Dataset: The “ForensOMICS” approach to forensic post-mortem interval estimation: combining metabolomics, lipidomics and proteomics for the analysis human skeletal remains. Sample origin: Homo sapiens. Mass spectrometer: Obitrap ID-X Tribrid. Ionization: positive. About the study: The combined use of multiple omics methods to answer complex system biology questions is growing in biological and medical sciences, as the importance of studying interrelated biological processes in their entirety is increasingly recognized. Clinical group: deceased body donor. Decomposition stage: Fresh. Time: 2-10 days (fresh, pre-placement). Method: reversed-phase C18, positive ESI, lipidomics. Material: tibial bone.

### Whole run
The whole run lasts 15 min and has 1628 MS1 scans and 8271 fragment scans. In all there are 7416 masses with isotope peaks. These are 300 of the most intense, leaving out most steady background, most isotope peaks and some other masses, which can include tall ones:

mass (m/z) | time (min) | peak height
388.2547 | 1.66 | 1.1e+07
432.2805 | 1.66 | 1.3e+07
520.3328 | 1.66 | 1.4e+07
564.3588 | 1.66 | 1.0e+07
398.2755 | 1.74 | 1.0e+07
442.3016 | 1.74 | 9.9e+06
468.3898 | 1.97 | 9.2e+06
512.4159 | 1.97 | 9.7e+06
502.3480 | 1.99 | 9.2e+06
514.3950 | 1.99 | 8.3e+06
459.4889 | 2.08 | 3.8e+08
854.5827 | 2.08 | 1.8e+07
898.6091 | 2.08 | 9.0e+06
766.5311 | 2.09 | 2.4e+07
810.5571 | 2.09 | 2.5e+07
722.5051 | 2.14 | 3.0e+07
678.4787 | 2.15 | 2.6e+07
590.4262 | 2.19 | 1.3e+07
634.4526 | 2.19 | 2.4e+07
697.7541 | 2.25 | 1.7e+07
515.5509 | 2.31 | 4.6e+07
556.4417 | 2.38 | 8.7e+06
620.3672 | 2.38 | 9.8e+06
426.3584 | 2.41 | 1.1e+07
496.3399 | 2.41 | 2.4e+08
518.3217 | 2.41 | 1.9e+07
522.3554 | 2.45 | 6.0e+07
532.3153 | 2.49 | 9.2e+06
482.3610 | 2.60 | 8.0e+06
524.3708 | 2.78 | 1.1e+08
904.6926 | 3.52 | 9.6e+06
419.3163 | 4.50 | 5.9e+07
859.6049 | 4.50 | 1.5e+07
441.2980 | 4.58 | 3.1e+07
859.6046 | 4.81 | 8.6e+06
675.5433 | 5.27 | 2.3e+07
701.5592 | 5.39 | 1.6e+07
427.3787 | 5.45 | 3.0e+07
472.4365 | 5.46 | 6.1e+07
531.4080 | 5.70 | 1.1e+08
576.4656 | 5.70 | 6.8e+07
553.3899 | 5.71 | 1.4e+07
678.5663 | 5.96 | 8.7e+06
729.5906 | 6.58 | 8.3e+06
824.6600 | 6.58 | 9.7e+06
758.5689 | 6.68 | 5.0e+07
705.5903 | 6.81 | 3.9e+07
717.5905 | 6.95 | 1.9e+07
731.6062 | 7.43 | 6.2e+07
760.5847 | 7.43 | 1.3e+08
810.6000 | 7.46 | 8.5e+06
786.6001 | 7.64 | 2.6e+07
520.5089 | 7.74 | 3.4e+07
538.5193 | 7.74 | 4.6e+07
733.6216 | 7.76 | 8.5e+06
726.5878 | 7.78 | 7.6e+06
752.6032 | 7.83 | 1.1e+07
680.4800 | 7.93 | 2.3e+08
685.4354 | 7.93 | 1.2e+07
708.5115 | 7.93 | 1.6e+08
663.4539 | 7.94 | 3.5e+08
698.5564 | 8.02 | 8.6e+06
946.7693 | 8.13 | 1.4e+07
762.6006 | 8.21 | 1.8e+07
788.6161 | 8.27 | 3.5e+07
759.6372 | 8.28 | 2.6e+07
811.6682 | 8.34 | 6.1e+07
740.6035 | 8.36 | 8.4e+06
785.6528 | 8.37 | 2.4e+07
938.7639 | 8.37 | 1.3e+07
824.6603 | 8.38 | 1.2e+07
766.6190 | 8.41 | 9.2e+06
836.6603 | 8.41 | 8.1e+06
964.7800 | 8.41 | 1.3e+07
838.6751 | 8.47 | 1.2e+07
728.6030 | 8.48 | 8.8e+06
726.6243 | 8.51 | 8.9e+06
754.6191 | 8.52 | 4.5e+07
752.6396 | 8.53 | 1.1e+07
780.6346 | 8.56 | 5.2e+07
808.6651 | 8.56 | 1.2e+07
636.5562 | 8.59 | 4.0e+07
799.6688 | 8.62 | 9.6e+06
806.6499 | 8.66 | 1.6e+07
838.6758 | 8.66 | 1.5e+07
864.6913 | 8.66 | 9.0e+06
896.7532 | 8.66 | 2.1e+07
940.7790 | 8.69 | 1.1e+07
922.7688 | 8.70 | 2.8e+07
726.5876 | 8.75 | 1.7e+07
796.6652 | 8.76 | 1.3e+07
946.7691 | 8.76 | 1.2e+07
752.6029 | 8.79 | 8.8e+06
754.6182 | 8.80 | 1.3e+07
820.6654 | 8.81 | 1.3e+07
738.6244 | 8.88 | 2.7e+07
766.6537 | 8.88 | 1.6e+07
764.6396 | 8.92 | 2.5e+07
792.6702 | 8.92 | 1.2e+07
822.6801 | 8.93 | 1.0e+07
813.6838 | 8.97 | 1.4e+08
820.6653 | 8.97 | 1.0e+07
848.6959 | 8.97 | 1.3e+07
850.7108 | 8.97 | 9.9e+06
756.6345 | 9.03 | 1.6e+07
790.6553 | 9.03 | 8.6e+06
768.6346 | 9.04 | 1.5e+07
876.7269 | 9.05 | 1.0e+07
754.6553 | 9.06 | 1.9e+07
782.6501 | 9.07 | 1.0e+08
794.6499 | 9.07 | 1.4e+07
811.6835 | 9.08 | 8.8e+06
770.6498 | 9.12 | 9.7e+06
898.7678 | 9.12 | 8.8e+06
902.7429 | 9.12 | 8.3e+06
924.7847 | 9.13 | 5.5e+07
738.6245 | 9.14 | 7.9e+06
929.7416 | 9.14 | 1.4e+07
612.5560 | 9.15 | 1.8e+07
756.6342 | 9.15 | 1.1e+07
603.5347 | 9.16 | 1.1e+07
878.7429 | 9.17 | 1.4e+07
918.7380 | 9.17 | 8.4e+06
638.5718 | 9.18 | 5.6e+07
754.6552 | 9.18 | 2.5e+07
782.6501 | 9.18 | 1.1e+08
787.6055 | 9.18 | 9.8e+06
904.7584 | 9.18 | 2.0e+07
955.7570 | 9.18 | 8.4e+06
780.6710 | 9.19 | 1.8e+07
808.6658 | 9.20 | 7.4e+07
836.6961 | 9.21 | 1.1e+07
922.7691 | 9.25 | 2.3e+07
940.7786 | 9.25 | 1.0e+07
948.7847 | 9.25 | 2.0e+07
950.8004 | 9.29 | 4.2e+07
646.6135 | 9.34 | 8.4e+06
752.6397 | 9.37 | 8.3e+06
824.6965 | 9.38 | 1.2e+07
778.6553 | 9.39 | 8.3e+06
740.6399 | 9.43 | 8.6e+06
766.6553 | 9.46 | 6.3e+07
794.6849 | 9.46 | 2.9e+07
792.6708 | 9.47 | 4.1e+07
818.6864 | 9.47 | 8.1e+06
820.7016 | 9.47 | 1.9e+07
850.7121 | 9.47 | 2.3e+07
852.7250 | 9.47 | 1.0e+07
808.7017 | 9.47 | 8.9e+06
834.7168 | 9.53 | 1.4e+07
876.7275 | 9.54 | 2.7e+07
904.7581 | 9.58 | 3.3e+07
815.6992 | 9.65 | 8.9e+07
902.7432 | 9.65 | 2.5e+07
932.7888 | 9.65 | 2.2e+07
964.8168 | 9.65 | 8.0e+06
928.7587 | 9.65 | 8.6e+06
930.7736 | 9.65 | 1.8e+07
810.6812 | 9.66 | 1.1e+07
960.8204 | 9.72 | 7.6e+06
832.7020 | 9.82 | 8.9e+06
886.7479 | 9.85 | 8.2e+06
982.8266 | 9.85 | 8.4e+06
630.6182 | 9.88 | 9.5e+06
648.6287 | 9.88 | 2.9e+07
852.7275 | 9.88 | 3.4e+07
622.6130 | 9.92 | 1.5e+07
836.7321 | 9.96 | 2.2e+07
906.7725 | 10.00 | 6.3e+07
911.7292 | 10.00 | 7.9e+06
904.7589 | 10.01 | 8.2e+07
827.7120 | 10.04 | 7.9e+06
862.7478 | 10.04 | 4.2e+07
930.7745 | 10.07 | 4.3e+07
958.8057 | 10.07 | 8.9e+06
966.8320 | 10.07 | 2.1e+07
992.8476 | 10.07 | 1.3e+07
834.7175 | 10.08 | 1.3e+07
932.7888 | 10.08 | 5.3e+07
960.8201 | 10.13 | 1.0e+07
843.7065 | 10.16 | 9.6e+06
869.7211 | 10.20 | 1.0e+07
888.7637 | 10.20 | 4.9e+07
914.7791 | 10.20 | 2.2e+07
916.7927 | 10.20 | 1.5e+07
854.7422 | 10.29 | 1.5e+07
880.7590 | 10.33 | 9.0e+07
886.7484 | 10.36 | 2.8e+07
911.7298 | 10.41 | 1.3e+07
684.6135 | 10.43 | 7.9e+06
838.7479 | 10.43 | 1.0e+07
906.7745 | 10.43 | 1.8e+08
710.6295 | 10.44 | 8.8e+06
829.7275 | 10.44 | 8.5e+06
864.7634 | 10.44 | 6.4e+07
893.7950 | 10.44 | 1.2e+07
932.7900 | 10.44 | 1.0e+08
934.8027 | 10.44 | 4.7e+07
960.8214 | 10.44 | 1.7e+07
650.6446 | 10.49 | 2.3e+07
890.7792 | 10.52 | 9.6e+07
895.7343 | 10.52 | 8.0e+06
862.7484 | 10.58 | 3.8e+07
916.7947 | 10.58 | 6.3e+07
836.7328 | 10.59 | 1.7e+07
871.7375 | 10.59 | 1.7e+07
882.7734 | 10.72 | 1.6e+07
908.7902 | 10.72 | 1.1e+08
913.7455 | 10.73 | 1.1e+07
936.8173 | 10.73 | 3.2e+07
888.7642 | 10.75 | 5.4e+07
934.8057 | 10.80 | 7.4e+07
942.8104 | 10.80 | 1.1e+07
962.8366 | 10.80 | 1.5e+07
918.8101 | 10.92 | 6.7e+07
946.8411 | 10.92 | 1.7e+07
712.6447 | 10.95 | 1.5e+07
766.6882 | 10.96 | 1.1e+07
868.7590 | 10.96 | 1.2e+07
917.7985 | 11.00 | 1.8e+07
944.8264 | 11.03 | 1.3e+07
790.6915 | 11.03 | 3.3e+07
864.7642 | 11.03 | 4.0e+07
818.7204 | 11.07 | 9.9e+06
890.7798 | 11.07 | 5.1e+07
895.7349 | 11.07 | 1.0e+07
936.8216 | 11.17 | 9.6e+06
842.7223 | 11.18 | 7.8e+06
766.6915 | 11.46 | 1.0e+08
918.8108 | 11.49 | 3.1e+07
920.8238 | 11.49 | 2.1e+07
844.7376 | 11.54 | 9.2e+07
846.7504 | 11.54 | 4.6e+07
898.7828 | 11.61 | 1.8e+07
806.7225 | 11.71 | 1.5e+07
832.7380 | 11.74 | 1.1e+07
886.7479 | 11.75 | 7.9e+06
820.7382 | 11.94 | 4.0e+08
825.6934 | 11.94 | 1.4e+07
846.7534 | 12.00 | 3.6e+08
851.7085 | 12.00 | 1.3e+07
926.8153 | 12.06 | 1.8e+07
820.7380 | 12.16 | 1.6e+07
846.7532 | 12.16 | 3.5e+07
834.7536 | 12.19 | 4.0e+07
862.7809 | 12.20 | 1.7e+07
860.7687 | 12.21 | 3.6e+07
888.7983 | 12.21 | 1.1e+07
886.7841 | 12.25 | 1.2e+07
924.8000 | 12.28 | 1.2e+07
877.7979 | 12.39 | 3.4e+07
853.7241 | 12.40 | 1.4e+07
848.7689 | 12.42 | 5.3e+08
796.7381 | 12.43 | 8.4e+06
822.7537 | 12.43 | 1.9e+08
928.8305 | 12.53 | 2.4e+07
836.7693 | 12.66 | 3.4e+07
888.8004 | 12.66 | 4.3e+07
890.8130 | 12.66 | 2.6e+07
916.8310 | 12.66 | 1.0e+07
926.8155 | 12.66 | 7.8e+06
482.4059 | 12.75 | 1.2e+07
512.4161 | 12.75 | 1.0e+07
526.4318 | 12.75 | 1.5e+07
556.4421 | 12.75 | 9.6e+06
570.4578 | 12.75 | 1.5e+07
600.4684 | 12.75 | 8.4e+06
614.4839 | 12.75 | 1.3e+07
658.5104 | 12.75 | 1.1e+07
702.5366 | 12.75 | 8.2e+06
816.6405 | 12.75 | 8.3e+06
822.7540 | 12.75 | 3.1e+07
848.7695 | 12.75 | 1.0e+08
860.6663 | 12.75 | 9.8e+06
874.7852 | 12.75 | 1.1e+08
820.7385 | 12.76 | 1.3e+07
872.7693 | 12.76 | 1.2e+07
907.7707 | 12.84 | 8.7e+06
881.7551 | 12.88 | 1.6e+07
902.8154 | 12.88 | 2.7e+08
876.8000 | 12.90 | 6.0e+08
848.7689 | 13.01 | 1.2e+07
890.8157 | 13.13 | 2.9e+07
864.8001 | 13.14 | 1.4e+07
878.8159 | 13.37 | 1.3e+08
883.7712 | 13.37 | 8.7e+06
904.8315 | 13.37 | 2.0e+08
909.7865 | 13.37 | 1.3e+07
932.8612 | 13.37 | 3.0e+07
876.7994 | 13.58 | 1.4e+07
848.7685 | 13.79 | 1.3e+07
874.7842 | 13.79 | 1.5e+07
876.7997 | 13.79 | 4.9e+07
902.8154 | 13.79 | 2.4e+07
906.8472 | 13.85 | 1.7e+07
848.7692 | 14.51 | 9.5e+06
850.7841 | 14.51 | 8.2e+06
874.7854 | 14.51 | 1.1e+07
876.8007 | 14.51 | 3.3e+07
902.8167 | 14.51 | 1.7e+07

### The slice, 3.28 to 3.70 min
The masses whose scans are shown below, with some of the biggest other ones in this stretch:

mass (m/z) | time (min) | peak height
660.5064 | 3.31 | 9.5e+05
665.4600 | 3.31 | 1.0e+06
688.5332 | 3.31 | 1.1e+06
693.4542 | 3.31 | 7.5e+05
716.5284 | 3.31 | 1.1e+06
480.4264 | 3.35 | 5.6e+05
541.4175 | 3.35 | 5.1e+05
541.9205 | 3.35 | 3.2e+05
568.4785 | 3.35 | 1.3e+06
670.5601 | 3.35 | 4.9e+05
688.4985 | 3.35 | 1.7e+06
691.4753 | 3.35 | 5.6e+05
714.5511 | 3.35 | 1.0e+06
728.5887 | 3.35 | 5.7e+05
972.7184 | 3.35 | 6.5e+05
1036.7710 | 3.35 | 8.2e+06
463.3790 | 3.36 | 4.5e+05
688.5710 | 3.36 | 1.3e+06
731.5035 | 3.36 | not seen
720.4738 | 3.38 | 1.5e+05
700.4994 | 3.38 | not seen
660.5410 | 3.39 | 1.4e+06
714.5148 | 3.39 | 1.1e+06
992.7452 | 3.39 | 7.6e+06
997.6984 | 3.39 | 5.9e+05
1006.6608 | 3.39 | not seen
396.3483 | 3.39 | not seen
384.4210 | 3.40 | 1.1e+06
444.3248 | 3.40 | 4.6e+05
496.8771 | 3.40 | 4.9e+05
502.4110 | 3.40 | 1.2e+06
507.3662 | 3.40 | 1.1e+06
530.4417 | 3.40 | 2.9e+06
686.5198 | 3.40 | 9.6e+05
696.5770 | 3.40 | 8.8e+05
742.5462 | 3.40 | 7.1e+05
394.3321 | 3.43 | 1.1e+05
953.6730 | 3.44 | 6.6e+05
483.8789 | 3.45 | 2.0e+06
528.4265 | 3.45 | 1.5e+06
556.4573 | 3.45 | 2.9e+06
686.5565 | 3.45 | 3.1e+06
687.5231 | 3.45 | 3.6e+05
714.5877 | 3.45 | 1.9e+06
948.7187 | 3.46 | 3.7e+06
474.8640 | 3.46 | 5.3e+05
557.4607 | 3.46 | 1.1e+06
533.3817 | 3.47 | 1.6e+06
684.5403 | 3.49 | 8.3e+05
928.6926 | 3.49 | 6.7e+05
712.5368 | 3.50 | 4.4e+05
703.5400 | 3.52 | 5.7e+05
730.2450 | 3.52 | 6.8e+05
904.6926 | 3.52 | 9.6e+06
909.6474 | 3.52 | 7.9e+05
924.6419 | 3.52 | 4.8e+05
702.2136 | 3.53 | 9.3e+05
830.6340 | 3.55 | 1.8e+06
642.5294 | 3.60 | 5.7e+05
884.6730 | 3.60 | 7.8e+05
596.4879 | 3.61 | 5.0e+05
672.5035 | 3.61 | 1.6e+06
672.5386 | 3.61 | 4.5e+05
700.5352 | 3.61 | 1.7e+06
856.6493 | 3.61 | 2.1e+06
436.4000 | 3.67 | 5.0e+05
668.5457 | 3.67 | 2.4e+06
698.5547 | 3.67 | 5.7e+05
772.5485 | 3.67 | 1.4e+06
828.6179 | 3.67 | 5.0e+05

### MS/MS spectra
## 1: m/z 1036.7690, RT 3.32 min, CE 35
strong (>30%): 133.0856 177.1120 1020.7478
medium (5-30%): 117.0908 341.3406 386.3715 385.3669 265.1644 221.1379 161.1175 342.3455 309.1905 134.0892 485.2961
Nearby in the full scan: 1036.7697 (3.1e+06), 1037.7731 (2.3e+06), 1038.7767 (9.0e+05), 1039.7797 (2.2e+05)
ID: Tentatively CCCCCCCCCCCCCCCCCCOCCOCCOCCOCCOCCOCCOCCOCCOCCOCCOCCOCCOCCOCCOCCOCCOCCO or a related isomer (C52H106O18, [M+NH4]+). Confidence 0.52.
Candidates for C52H106O18 [M+NH4]+, with the chance of each: CCCCCCCCCCCCCCCCCCOCCOCCOCCOCCOCCOCCOCCOCCOCCOCCOCCOCCOCCOCCOCCOCCOCCO: 0.26; not listed: 0.74
Peaks: 117.0908 C6H13O2+; 161.1175 C8H17O3+; 221.1379 C10H21O5+; 265.1644 C12H25O6+; 309.1905 C14H29O7+; 341.3406 C22H45O2+; 385.3669 C24H49O3+; 485.2961 C22H45O11+

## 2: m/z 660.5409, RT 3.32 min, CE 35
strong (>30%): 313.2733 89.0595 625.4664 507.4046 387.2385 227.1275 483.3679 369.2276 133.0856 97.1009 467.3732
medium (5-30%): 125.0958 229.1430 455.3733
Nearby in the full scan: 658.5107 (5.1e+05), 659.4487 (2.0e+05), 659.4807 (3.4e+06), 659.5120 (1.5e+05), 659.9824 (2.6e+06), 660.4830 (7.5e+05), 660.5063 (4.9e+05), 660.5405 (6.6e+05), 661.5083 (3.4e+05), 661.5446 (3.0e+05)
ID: Ion formula probably C37H74NO8+. Confidence 0.69. The spectrum may be mixed.
Peaks: 97.1009 C7H13+; 125.0958 C8H13O+; 227.1275 C12H19O4+; 229.1430 C12H21O4+; 313.2733 C19H37O3+; 455.3733 C27H51O5+

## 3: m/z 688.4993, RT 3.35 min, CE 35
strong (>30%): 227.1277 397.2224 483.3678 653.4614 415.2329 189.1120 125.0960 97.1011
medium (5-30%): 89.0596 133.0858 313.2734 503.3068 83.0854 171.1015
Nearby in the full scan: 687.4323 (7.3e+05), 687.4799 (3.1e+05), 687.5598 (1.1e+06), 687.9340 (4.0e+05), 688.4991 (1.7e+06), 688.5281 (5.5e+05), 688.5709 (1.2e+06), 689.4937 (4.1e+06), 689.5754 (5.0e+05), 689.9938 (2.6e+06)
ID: Ion formula probably C37H70NO10+. The spectrum may be mixed.
Peaks: 83.0854 C6H11+; 97.1011 C7H13+; 125.0960 C8H13O+; 171.1015 C9H15O3+; 189.1120 C9H17O4+; 227.1277 C12H19O4+; 313.2734 C19H37O3+; 415.2329 C21H35O8+; 483.3678 C28H51O6+; 503.3068 C25H45NO9+•; 653.4614 C37H65O9+ (H2O + NH3 lost)

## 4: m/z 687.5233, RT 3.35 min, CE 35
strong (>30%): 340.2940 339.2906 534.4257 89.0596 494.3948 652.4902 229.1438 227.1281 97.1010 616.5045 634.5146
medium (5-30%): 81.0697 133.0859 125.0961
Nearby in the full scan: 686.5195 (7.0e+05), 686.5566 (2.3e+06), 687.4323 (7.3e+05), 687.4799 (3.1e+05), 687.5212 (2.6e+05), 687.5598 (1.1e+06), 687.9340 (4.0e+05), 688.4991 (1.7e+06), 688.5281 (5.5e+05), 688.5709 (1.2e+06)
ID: Fragments with one fitting formula: 125.0961 C8H13O+, 97.1010 C7H13+, 89.0596 C4H9O2+, 81.0697 C6H9+. Possible markers: 89.0596 (polyethylene glycol unit). No formula scored well. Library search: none. The spectrum may be mixed.

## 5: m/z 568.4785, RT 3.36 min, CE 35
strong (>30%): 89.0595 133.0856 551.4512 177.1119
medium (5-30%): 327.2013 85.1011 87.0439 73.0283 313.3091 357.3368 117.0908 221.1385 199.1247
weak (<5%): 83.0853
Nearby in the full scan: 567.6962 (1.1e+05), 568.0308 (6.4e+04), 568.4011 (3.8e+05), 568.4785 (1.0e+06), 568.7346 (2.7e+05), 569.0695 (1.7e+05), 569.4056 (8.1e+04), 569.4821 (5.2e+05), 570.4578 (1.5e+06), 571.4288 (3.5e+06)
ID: Tentatively CCCCCCCCCCCCCCCCOCCOCCOCCOCCOCCOCCOCCO or a related isomer (C30H62O8, [M+NH4]+). Confidence 0.69. Likely class: Organooxygen compounds.
Peaks: 73.0283 C3H5O2+; 83.0853 C6H11+; 85.1011 C6H13+; 87.0439 C4H7O2+; 117.0908 C6H13O2+; 327.2013 C14H31O8+; 551.4512 C30H63O8+ (NH3 lost)

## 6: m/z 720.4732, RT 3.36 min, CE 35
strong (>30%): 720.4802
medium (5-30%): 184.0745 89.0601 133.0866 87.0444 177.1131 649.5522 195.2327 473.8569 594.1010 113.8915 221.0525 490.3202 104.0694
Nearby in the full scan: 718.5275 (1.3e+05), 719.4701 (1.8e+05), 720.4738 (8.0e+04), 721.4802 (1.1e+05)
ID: Fragments with one fitting formula: 89.0601 C4H9O2+, 87.0444 C4H7O2+. Possible markers: 89.0601 (polyethylene glycol unit). No formula scored well. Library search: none.

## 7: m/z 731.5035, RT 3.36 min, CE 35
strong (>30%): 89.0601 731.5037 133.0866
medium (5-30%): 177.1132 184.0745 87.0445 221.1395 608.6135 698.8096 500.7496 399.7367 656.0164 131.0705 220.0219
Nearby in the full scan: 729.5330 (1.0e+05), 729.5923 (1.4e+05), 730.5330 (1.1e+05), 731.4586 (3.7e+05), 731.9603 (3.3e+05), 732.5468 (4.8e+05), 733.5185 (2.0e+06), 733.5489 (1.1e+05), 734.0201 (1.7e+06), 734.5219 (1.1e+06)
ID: Fragments with one fitting formula: 131.0705 C6H11O3+, 89.0601 C4H9O2+, 87.0445 C4H7O2+. Possible markers: 89.0601 (polyethylene glycol unit). No formula scored well. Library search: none.

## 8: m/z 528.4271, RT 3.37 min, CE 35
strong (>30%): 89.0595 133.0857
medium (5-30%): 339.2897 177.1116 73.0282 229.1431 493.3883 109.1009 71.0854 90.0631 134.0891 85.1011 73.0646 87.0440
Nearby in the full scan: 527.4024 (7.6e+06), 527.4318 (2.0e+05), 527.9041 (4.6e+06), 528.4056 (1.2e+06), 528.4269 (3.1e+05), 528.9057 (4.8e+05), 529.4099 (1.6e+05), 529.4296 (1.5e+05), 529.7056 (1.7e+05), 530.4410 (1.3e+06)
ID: Ion formula probably C30H58NO6+. The spectrum may be mixed.
Peaks: 71.0854 C5H11+; 73.0282 C3H5O2+; 73.0646 C4H9O+; 85.1011 C6H13+; 87.0440 C4H7O2+; 109.1009 C8H13+; 229.1431 C12H21O4+; 339.2897 C21H39O3+; 493.3883 C30H53O5+ (H2O + NH3 lost)

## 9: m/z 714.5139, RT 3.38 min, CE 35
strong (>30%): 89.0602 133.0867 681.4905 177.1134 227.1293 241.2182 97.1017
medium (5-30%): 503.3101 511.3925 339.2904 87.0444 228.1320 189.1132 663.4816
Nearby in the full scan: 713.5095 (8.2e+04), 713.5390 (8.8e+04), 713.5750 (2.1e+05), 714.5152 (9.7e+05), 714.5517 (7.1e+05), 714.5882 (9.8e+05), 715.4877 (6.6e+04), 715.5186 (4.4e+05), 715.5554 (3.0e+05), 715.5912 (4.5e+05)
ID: Fragments with one fitting formula: 89.0602 C4H9O2+, 87.0444 C4H7O2+. Possible markers: 89.0602 (polyethylene glycol unit). No formula scored well. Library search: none. The spectrum may be mixed.

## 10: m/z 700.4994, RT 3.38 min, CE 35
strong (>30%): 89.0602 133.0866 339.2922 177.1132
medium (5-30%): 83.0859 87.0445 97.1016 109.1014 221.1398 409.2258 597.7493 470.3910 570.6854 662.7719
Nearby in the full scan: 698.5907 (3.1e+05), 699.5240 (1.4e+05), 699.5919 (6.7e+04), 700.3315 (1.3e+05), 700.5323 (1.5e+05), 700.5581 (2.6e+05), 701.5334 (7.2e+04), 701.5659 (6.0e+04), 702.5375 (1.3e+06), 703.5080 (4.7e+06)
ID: Ion formula probably C38H70NO10+. Confidence 0.56.
Peaks: 83.0859 C6H11+; 87.0445 C4H7O2+; 97.1016 C7H13+; 109.1014 C8H13+; 339.2922 C24H37N+•

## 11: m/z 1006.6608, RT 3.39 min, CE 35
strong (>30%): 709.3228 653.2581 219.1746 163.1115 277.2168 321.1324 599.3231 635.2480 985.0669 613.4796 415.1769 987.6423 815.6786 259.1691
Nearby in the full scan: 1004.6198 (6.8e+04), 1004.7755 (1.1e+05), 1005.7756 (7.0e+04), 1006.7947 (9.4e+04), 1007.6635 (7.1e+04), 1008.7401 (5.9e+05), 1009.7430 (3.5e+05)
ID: Fragments with one fitting formula: 163.1115 C11H15O+. No formula scored well. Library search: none.

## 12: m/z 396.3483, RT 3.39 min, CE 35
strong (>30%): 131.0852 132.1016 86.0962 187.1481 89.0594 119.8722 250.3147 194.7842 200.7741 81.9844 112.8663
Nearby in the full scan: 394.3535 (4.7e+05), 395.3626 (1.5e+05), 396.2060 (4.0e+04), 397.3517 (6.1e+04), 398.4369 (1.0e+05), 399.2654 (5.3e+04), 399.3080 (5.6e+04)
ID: Ion formula probably C24H46NO3+. A better scan would help confirm this. Confidence 0.69.
Peaks: 86.0962 C5H12N+; 131.0852 C10H11+; 132.1016 C6H14NO2+; 187.1481 C14H19+

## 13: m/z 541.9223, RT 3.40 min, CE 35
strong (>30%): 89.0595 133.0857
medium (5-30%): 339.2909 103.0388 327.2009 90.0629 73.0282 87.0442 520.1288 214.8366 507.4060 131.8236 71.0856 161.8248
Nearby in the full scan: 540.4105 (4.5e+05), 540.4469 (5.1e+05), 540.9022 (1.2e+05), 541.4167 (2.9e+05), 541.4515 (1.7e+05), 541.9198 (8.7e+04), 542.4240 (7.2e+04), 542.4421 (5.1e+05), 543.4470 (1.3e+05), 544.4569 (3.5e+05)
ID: Fragments with one fitting formula: 103.0388 C4H7O3+, 89.0595 C4H9O2+, 87.0442 C4H7O2+, 73.0282 C3H5O2+, 71.0856 C5H11+. Possible markers: 89.0595 (polyethylene glycol unit). No formula scored well. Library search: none. The spectrum may be mixed.

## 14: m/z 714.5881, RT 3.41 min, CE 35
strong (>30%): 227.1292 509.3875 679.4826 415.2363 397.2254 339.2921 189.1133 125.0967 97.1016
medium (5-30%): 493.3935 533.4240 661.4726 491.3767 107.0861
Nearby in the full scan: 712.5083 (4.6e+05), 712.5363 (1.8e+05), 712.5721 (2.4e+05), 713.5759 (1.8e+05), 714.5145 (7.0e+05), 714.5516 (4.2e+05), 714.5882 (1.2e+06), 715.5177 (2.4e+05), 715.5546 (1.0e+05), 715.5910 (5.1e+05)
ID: Fragments with one fitting formula: 97.1016 C7H13+. No formula scored well. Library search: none.

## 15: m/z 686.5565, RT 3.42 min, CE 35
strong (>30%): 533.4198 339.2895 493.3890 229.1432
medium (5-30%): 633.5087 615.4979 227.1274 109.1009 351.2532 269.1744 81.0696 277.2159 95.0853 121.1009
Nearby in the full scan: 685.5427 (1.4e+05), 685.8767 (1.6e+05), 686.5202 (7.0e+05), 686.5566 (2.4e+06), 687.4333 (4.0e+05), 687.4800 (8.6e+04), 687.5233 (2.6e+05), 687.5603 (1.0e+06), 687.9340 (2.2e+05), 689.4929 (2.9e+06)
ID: Ion formula probably C39H76NO8+. Confidence 0.76.
Peaks: 81.0696 C6H9+; 95.0853 C7H11+; 109.1009 C8H13+; 121.1009 C9H13+; 227.1274 C12H19O4+; 229.1432 C12H21O4+; 269.1744 C15H25O4+; 277.2159 C18H29O2+; 339.2895 C21H39O3+; 351.2532 C21H35O4+; 615.4979 C39H67O5+; 633.5087 C39H69O6+ (2 H2O + NH3 lost)

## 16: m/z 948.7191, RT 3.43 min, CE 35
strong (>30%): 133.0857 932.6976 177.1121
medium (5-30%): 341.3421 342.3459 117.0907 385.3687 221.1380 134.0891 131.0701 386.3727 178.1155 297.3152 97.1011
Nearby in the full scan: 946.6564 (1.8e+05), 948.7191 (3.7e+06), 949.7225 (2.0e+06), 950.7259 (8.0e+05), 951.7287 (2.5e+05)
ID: Tentatively CCCCCCCCCCCCCCCCCCOCCOCCOCCOCCOCCOCCOCCOCCOCCOCCOCCOCCOCCOCCOCCO or a related isomer (C48H98O16, [M+NH4]+). Confidence 0.52.
Candidates for C48H98O16 [M+NH4]+, with the chance of each: CCCCCCCCCCCCCCCCCCOCCOCCOCCOCCOCCOCCOCCOCCOCCOCCOCCOCCOCCOCCOCCO: 0.42; not listed: 0.58
Peaks: 97.1011 C7H13+; 117.0907 C6H13O2+; 131.0701 C6H11O3+; 221.1380 C10H21O5+; 297.3152 C20H41O+; 341.3421 C22H45O2+; 385.3687 C27H47N+•

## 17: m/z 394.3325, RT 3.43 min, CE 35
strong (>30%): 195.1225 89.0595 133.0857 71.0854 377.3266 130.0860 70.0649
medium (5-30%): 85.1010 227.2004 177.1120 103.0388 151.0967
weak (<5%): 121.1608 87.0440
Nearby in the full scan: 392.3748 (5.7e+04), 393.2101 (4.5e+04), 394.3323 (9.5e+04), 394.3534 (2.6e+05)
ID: Ion formula probably C24H44NO3+. A better scan would help confirm this. Confidence 0.70. The spectrum may be mixed.
Peaks: 70.0649 C4H8N+; 71.0854 C5H11+; 85.1010 C6H13+; 87.0440 C4H7O2+; 103.0388 C4H7O3+; 130.0860 C6H12NO2+; 227.2004 C14H27O2+; 377.3266 C24H43NO2+•

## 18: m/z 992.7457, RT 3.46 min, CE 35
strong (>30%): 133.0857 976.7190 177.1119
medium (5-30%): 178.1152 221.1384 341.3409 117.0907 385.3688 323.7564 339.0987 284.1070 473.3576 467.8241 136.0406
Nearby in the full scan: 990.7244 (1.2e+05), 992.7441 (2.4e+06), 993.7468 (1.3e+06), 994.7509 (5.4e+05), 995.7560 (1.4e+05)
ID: Tentatively CCCCCCCCCCCCCCCCCCOCCOCCOCCOCCOCCOCCOCCOCCOCCOCCOCCOCCOCCOCCOCCOCCO or a related isomer (C50H102O17, [M+NH4]+). Confidence 0.52. Likely class: Organooxygen compounds.
Candidates for C50H102O17 [M+NH4]+, with the chance of each: CCCCCCCCCCCCCCCCCCOCCOCCOCCOCCOCCOCCOCCOCCOCCOCCOCCOCCOCCOCCOCCOCCO: 0.31; CC(C)CCCCCCCCCCCCCCCOCCOCCOCCOCCOCCOCCOCCOCCOCCOCCOCCOCCOCCOCCOCCOCCO: 0.05; CCCCCCCCCCCCCCCCCCCOCC(CO)OCCOCCOCCOCCOCCOCCOCCOCCOCCOCCOCCOCCOCCOCCO (in silico): 0.03; not listed: 0.61
Peaks: 117.0907 C6H13O2+; 221.1384 C10H21O5+; 284.1070 C20H14NO+; 341.3409 C22H45O2+; 385.3688 C27H47N+•

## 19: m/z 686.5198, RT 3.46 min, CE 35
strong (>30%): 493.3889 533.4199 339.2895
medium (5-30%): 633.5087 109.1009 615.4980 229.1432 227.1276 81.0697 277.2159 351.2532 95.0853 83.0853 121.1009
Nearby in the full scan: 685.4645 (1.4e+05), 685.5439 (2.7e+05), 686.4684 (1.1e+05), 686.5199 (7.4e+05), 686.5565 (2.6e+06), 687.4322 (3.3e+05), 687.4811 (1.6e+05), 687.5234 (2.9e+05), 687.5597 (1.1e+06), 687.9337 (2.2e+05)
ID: Ion formula probably C38H72NO9+. The spectrum may be mixed.
Peaks: 81.0697 C6H9+; 83.0853 C6H11+; 95.0853 C7H11+; 109.1009 C8H13+; 121.1009 C9H13+; 227.1276 C12H19O4+; 229.1432 C12H21O4+; 277.2159 C18H29O2+; 339.2895 C21H39O3+; 351.2532 C21H35O4+; 493.3889 C30H53O5+

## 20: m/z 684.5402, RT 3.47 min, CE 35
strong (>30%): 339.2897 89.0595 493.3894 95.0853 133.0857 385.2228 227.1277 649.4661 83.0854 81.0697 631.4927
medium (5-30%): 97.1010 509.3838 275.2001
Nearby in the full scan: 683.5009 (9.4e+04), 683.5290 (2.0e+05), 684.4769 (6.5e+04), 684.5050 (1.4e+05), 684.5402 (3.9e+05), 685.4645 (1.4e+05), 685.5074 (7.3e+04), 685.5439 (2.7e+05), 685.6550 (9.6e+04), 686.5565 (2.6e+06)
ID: Ion formula probably C39H74NO8+. Confidence 0.54.
Peaks: 81.0697 C6H9+; 83.0854 C6H11+; 95.0853 C7H11+; 97.1010 C7H13+; 227.1277 C12H19O4+; 275.2001 C18H27O2+; 339.2897 C21H39O3+; 385.2228 C20H33O7+; 493.3894 C30H53O5+; 509.3838 C30H53O6+; 631.4927 C39H67O6+ (2 H2O + NH3 lost)

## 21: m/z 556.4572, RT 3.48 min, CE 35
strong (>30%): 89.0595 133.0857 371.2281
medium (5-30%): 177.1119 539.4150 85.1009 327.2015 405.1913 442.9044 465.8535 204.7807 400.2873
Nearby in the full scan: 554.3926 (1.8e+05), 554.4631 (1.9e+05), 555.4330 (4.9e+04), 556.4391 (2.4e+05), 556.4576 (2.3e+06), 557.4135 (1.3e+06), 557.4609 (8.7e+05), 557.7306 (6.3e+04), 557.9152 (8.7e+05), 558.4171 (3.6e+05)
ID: Fragments with one fitting formula: 89.0595 C4H9O2+, 85.1009 C6H13+. Possible markers: 89.0595 (polyethylene glycol unit). No formula scored well. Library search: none.

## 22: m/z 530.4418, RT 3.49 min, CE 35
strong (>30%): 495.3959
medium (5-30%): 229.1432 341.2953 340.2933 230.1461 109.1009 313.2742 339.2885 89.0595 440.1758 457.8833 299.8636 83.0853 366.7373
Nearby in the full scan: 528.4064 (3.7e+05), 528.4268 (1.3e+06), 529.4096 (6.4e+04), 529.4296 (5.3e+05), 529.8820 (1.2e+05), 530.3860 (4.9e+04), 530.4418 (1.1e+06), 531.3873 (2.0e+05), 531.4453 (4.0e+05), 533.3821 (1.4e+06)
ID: Ion formula probably C30H60NO6+.

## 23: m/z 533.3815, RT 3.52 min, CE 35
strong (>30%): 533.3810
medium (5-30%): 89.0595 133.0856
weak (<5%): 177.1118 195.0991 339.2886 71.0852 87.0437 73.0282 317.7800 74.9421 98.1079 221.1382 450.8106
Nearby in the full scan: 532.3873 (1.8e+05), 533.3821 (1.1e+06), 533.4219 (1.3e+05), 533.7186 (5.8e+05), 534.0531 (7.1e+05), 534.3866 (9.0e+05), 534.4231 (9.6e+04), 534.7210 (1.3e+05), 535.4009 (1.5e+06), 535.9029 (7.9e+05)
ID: Fragments with one fitting formula: 89.0595 C4H9O2+, 87.0437 C4H7O2+, 73.0282 C3H5O2+, 71.0852 C5H11+. Possible markers: 89.0595 (polyethylene glycol unit). No formula scored well. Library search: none.

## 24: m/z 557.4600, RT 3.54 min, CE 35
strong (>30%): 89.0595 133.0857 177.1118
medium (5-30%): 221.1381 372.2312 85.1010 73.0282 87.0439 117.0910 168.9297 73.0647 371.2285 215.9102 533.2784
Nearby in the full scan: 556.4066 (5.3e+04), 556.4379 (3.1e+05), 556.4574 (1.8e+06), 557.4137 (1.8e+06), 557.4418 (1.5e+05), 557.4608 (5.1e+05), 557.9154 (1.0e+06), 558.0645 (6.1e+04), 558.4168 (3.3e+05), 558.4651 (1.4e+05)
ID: Fragments with one fitting formula: 117.0910 C6H13O2+, 89.0595 C4H9O2+, 87.0439 C4H7O2+, 85.1010 C6H13+, 73.0647 C4H9O+, 73.0282 C3H5O2+. Possible markers: 89.0595 (polyethylene glycol unit). No formula scored well. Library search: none. The spectrum may be mixed.

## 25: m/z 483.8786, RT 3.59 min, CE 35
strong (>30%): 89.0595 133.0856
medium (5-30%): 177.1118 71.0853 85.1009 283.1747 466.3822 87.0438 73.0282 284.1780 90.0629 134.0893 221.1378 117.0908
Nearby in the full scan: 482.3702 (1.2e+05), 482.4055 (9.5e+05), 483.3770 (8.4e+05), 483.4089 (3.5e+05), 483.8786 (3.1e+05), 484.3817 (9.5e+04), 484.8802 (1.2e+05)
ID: Fragments with one fitting formula: 117.0908 C6H13O2+, 89.0595 C4H9O2+, 87.0438 C4H7O2+, 85.1009 C6H13+, 73.0282 C3H5O2+, 71.0853 C5H11+. Possible markers: 89.0595 (polyethylene glycol unit). No formula scored well. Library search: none. The spectrum may be mixed.

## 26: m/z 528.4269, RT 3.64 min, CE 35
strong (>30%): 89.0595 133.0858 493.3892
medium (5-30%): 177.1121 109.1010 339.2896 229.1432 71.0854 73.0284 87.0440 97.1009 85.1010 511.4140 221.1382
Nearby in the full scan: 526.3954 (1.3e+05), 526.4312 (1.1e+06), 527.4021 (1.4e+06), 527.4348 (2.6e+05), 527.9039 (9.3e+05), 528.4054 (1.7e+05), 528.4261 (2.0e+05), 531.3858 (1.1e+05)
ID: Ion formula probably C30H58NO6+. The spectrum may be mixed.
Peaks: 71.0854 C5H11+; 73.0284 C3H5O2+; 85.1010 C6H13+; 87.0440 C4H7O2+; 97.1009 C7H13+; 109.1010 C8H13+; 229.1432 C12H21O4+; 339.2896 C21H39O3+; 493.3892 C30H53O5+ (H2O + NH3 lost)

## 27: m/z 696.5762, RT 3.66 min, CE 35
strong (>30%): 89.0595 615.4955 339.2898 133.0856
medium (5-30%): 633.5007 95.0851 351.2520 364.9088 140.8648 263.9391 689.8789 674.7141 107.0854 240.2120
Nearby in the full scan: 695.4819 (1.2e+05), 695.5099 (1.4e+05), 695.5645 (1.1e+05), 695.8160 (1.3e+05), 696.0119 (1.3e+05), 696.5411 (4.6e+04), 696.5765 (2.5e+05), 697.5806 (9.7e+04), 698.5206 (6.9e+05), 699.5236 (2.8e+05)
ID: Ion formula probably C41H78NO7+. Confidence 0.76.
Peaks: 95.0851 C7H11+; 107.0854 C8H11+; 339.2898 C21H39O3+; 351.2520 C21H35O4+; 615.4955 C39H67O5+

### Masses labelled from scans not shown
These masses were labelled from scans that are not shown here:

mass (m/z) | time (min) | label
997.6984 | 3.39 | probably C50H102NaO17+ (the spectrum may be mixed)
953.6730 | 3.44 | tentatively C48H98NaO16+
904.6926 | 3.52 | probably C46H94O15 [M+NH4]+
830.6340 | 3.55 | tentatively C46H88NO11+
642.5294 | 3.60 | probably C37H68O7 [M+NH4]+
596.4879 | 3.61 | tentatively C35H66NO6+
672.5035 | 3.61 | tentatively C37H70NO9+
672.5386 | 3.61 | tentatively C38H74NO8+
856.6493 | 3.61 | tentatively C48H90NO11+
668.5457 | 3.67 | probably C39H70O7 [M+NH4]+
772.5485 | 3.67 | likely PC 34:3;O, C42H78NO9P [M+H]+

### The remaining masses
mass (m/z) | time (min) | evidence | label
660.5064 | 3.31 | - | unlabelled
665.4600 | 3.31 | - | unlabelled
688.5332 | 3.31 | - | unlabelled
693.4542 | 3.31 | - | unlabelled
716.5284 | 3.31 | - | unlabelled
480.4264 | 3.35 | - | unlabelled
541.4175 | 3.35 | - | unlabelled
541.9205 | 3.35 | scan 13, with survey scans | probably an isotope peak of 541.4175
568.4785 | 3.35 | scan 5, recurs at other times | tentatively CCCCCCCCCCCCCCCCOCCOCCOCCOCCOCCOCCOCCO or an isomer, C30H62O8 [M+NH4]+, usually a lab contaminant (perhaps background, or a peak's tail)
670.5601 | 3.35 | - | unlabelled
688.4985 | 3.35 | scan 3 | tentatively C37H70NO10+ (the spectrum may be mixed)
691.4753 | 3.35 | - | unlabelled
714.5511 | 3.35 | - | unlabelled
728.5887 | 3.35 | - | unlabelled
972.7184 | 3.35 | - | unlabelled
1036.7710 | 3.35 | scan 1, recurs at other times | tentatively CCCCCCCCCCCCCCCCCCOCCOCCOCCOCCOCCOCCOCCOCCOCCOCCOCCOCCOCCOCCOCCOCCOCCO or an isomer, C52H106O18 [M+NH4]+, usually a lab contaminant (perhaps background, or a peak's tail)
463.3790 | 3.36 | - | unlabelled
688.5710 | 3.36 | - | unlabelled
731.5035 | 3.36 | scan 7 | unlabelled
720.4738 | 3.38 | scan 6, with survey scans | probably an isotope peak of 719.4703
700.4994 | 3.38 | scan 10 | tentatively C38H70NO10+ (not in the survey scan, so doubtful)
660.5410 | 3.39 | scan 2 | tentatively C37H74NO8+ (the spectrum may be mixed)
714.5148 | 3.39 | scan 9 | unlabelled
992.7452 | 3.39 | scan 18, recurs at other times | tentatively CCCCCCCCCCCCCCCCCCOCCOCCOCCOCCOCCOCCOCCOCCOCCOCCOCCOCCOCCOCCOCCOCCO or an isomer, C50H102O17 [M+NH4]+, usually a lab contaminant (perhaps background, or a peak's tail)
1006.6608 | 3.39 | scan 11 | unlabelled
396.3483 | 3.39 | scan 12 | tentatively C24H46NO3+ (not in the survey scan, so doubtful)
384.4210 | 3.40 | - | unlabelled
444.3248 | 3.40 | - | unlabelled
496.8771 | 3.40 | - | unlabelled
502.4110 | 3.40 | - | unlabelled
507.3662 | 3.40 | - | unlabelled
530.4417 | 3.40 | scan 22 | tentatively C30H60NO6+
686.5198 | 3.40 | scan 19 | tentatively C38H72NO9+ (the spectrum may be mixed)
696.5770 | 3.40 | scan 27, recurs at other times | tentatively C41H78NO7+ (perhaps background, or a peak's tail)
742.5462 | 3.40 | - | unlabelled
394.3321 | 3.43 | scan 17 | tentatively C24H44NO3+ (the spectrum may be mixed)
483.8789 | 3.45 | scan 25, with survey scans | probably an isotope peak of 483.3772
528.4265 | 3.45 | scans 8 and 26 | tentatively C30H58NO6+ (the spectrum may be mixed)
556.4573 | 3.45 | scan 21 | unlabelled
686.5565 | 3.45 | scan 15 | tentatively C39H76NO8+
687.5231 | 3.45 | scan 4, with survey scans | probably an isotope peak of 686.5198
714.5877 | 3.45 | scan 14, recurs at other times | unlabelled (perhaps background, or a peak's tail)
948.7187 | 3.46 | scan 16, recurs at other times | tentatively CCCCCCCCCCCCCCCCCCOCCOCCOCCOCCOCCOCCOCCOCCOCCOCCOCCOCCOCCOCCOCCO or an isomer, C48H98O16 [M+NH4]+, usually a lab contaminant (perhaps background, or a peak's tail)
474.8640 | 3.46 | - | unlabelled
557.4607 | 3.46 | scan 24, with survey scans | probably an isotope peak of 556.4573
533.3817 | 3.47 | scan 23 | unlabelled
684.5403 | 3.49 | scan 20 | tentatively C39H74NO8+
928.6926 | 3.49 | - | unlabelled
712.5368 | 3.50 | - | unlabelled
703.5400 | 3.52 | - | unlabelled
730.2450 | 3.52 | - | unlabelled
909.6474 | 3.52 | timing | probably [M+Na]+ of the molecule that gives 904.6926 (C46H94O15)
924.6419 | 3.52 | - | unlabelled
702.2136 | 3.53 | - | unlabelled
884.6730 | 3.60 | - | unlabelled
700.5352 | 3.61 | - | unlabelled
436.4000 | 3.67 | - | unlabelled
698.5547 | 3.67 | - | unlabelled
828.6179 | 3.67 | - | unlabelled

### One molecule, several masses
- At 3.52 min, 2 masses probably come from one molecule, C46H94O15: 904.6926 [M+NH4]+ and 909.6474 [M+Na]+.